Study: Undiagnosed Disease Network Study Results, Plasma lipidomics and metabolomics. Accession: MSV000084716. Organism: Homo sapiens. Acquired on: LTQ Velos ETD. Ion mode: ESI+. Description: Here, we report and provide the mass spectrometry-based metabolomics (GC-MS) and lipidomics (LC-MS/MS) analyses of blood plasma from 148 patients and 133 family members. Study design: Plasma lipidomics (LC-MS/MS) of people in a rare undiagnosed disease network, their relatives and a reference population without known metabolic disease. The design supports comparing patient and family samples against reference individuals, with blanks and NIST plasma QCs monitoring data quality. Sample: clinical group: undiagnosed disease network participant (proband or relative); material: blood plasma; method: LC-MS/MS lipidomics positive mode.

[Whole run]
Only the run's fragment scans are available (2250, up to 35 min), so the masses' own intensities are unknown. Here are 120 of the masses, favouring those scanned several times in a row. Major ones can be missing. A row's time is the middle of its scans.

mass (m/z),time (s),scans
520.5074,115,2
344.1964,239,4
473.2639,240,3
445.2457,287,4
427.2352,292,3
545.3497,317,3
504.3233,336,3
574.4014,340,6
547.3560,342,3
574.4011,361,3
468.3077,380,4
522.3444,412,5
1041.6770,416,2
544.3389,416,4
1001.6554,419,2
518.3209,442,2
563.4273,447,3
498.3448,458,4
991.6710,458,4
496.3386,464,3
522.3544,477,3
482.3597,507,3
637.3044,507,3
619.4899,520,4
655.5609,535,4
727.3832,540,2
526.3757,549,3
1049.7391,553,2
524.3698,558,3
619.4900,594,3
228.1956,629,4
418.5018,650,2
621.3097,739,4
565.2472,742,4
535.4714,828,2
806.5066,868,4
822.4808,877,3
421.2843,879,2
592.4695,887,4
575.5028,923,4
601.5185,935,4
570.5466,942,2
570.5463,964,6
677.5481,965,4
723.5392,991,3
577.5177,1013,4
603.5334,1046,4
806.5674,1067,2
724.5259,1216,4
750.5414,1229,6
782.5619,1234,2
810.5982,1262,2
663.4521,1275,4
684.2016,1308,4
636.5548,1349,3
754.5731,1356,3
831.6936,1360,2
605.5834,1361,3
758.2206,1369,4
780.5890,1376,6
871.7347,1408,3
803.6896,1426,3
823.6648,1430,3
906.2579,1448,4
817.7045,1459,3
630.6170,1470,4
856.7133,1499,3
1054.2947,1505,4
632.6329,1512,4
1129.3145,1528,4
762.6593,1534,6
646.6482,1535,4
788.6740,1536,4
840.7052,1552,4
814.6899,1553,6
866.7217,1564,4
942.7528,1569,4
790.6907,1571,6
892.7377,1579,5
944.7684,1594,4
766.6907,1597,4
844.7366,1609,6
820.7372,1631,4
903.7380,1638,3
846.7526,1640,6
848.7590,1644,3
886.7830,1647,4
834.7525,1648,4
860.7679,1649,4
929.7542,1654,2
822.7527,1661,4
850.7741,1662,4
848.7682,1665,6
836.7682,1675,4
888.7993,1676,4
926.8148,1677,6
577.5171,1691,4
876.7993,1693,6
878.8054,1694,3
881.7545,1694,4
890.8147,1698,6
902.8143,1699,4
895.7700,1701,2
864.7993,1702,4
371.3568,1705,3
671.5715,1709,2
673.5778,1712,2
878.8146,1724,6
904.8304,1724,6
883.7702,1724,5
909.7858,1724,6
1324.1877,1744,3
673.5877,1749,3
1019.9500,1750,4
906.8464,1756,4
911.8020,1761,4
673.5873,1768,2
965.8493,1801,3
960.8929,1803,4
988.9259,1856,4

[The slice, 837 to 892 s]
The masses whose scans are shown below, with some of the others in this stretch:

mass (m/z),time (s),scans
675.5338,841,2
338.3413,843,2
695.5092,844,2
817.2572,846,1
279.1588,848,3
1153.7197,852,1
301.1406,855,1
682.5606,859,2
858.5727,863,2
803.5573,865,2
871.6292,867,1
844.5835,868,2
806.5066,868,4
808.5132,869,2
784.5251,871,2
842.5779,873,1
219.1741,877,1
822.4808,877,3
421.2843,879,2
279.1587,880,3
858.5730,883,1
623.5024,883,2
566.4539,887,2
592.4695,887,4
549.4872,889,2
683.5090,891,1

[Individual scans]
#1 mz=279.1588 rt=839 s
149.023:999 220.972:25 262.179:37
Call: Likely formula C16H22O4 ([M+H]+, ion C16H23O4+). Likely class: Benzene and substituted derivatives.
Fragment ions: m/z 149.023 C8H5O3+

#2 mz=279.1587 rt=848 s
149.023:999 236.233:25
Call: Likely formula C16H22O4 ([M+H]+, ion C16H23O4+). Likely class: Benzene and substituted derivatives.
Candidates for C16H22O4 [M+H]+, with the chance of each: Dibutyl phthalate, CCCCOC(=O)c1ccccc1C(=O)OCCCC: 29%; Diisobutyl phthalate, CC(C)COC(=O)c1ccccc1C(=O)OCC(C)C: 8%; Octyl hydrogen phthalate, CCCCCCCCOC(=O)c1ccccc1C(=O)O: 5%; not listed: 58%
Fragment ions: m/z 149.023 C8H5O3+

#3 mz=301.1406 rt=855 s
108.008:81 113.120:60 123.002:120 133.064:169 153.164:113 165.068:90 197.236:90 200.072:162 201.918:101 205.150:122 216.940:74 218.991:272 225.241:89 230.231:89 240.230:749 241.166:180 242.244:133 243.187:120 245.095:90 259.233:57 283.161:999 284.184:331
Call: Ion formula C16H22NaO4+; adduct and structure open. This ion alone may not settle the call. Some main peaks are unassigned, so the spectrum may be mixed.

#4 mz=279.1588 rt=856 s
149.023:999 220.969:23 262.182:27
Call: Likely formula C16H22O4 ([M+H]+, ion C16H23O4+). Likely class: Benzene and substituted derivatives.
Fragment ions: m/z 149.023 C8H5O3+

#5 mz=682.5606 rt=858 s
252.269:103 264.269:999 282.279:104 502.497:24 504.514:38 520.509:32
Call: Probably HexCer 34:1;O2, C40H77NO8, as [M+H-H2O]+.
Fragment ions: m/z 252.269 C17H34N+; m/z 264.269 C18H34N+; m/z 282.279 C18H36NO+

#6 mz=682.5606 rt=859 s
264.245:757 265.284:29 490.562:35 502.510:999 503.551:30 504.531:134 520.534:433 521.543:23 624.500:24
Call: Reads as inorganic or metal-containing ion.

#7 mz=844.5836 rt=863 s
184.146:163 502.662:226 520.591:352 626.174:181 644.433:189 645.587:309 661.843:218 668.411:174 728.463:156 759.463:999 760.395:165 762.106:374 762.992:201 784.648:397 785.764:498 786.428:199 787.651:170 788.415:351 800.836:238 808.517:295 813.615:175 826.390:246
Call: Ion formula probably C49H83NO8P+. This scan alone may not settle the call. Some main peaks are unassigned, so the spectrum may be mixed.

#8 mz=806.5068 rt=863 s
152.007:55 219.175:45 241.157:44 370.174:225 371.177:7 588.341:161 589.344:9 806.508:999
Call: Tentatively CC(C)Cc1cc(Cn2c(=O)n(Cc3cc(CC(C)C)c(O)c(C(C)(C)C)c3)c(=O)n(Cc3cc(CC(C)C)c(O)c(C(C)(C)C)c3)c2=O)cc(C(C)(C)C)c1O or a related isomer (C48H69N3O6, [M+Na]+). Likely class: Benzene and substituted derivatives.
Fragment ions: m/z 152.007 C3H3N3NaO3+; m/z 219.175 C15H23O+; m/z 241.157 C15H22NaO+; m/z 370.174 C18H25N3NaO4+; m/z 806.508 precursor

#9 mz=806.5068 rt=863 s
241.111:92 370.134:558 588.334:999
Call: Ion formula probably C48H69N3NaO6+. This scan alone may not settle the call.

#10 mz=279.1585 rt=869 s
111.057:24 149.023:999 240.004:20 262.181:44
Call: Likely formula C16H22O4 ([M+H]+, ion C16H23O4+). Likely class: Benzene and substituted derivatives.
Candidates for C16H22O4 [M+H]+, with the chance of each: Diisobutyl phthalate, CC(C)COC(=O)c1ccccc1C(=O)OCC(C)C: 29%; Dibutyl phthalate, CCCCOC(=O)c1ccccc1C(=O)OCCCC: 7%; Octyl hydrogen phthalate, CCCCCCCCOC(=O)c1ccccc1C(=O)O: 6%; MEHP, CCCCC(CC)COC(=O)c1ccccc1C(=O)O: 5%; not listed: 53%
Fragment ions: m/z 149.023 C8H5O3+

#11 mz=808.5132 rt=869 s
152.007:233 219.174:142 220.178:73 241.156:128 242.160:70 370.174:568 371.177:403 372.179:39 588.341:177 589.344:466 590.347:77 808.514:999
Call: Ion formula probably C48H69N3NaO6+. The selected precursor is its M+2 isotope peak.

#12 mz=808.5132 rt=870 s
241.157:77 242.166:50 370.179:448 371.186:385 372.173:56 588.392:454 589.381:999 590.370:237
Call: Ion formula probably C48H69N3NaO6+. The selected precursor is its M+2 isotope peak.

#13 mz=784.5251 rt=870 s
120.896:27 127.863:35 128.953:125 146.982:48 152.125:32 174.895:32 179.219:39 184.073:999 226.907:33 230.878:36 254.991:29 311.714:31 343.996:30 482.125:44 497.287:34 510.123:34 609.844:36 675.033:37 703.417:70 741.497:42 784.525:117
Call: Appears at about the same time as scan 8, and the two masses fit one molecule, C48H69N3O6, as [M+Na]+ there and [M+H]+ here. Going by this scan only: Probably PC 38:8, C46H76NO8P, as [M+H-H2O]+. This scan alone may not settle the call.
Fragment ions: m/z 184.073 C5H15NO4P+; m/z 784.525 precursor

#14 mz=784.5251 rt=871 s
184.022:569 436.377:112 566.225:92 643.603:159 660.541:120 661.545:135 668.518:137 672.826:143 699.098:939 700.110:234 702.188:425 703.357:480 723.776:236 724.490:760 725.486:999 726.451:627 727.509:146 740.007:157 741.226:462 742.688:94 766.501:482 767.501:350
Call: Comes out with scan 8, and together they fit one molecule, C48H69N3O6, as [M+Na]+ there and [M+H]+ here. Without that clue: Ion formula probably C46H75NO7P+. This scan alone may not settle the call.

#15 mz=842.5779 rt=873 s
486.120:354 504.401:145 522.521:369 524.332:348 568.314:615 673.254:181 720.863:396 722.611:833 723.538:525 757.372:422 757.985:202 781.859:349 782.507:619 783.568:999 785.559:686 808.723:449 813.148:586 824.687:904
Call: Ion formula probably C50H76N5O6+. This ion alone may not settle the call.

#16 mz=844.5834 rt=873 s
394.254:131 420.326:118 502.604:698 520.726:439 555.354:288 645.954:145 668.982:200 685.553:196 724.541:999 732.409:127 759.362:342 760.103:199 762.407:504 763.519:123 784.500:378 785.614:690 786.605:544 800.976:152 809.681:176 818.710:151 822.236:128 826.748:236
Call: Ion formula probably C49H83NO8P+.

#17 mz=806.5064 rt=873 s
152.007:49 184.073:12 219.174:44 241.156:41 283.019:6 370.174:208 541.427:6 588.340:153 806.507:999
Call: Tentatively CC(C)Cc1cc(Cn2c(=O)n(Cc3cc(CC(C)C)c(O)c(C(C)(C)C)c3)c(=O)n(Cc3cc(CC(C)C)c(O)c(C(C)(C)C)c3)c2=O)cc(C(C)(C)C)c1O or a related isomer (C48H69N3O6, [M+Na]+). Likely class: Benzene and substituted derivatives.
Fragment ions: m/z 152.007 C3H3N3NaO3+; m/z 219.174 C15H23O+; m/z 241.156 C15H22NaO+; m/z 370.174 C18H25N3NaO4+; m/z 588.340 C33H47N3NaO5+; m/z 806.507 precursor

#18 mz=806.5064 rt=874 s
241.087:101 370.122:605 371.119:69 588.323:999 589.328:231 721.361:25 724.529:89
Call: Ion formula probably C48H69N3NaO6+. This scan alone may not settle the call.

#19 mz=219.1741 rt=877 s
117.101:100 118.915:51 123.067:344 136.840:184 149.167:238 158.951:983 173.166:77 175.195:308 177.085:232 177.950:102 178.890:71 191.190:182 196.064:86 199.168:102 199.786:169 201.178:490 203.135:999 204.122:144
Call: Ion formula probably C15H23O+. This scan alone may not settle the call. Some main peaks are unassigned, so the spectrum may be mixed.

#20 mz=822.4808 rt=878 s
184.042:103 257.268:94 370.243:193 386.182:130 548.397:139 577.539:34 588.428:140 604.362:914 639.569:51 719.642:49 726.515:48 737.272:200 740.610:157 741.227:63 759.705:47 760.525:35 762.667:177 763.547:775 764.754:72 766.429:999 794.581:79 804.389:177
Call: Ion formula probably C48H69KN3O6+. This ion alone may not settle the call.
Fragment ions: m/z 548.397 C33H55KN3O+; m/z 588.428 C36H59KN3O+; m/z 604.362 C37H50NO6+; m/z 766.429 C45H63KN2O6+•

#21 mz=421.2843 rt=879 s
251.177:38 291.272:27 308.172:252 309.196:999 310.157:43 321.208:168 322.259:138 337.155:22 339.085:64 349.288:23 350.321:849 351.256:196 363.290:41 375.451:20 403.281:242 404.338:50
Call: Likely formula C27H36N2O2 ([M+H]+, ion C27H37N2O2+).

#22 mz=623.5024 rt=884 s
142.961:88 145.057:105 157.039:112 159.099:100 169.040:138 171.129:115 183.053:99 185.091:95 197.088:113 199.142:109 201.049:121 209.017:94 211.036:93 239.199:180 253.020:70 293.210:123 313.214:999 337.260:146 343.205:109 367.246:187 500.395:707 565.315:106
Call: Ion formula C41H67O4+; adduct and structure open. This scan alone may not settle the call. Some main peaks are unassigned, so the spectrum may be mixed.

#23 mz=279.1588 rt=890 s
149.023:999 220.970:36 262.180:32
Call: Likely formula C16H22O4 ([M+H]+, ion C16H23O4+). Likely class: Benzene and substituted derivatives.
Fragment ions: m/z 149.023 C8H5O3+

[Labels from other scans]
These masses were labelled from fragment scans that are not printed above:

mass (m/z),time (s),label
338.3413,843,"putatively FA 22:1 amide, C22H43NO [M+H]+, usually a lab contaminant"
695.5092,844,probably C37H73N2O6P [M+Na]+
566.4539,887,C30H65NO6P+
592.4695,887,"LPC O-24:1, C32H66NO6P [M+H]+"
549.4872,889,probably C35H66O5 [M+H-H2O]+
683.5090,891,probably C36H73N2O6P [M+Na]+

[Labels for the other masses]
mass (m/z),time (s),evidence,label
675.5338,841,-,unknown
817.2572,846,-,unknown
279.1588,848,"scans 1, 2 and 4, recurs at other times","probably C16H22O4 [M+H]+ (perhaps background, or a peak's tail)"
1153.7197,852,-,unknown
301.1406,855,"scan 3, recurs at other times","probably C16H22NaO4+ (the spectrum may be mixed) (perhaps background, or a peak's tail)"
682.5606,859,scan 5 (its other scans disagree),"likely HexCer 34:1;O2, C40H77NO8 [M+H-H2O]+"
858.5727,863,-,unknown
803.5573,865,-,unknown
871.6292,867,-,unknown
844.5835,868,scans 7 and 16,tentatively C49H83NO8P+ (the spectrum may be mixed)
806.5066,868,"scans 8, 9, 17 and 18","tentatively CC(C)Cc1cc(Cn2c(=O)n(Cc3cc(CC(C)C)c(O)c(C(C)(C)C)c3)c(=O)n(Cc3cc(CC(C)C)c(O)c(C(C)(C)C)c3)c2=O)cc(C(C)(C)C)c1O or an isomer, C48H69N3O6 [M+Na]+, usually a lab contaminant"
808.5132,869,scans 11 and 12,perhaps an isotope peak of C48H69N3NaO6+
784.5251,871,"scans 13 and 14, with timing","likely PC 38:8, C46H76NO8P [M+H-H2O]+, though it may just be [M+H]+ of the molecule that gives 806.5066 (C48H69N3O6), usually a lab contaminant"
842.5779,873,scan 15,tentatively C50H76N5O6+
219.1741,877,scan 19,tentatively C15H23O+ (the spectrum may be mixed)
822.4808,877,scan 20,tentatively C48H69KN3O6+
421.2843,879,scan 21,probably C27H36N2O2 [M+H]+
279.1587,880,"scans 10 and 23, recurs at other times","probably C16H22O4 [M+H]+ (perhaps background, or a peak's tail)"
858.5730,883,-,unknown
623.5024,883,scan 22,probably C41H67O4+ (the spectrum may be mixed)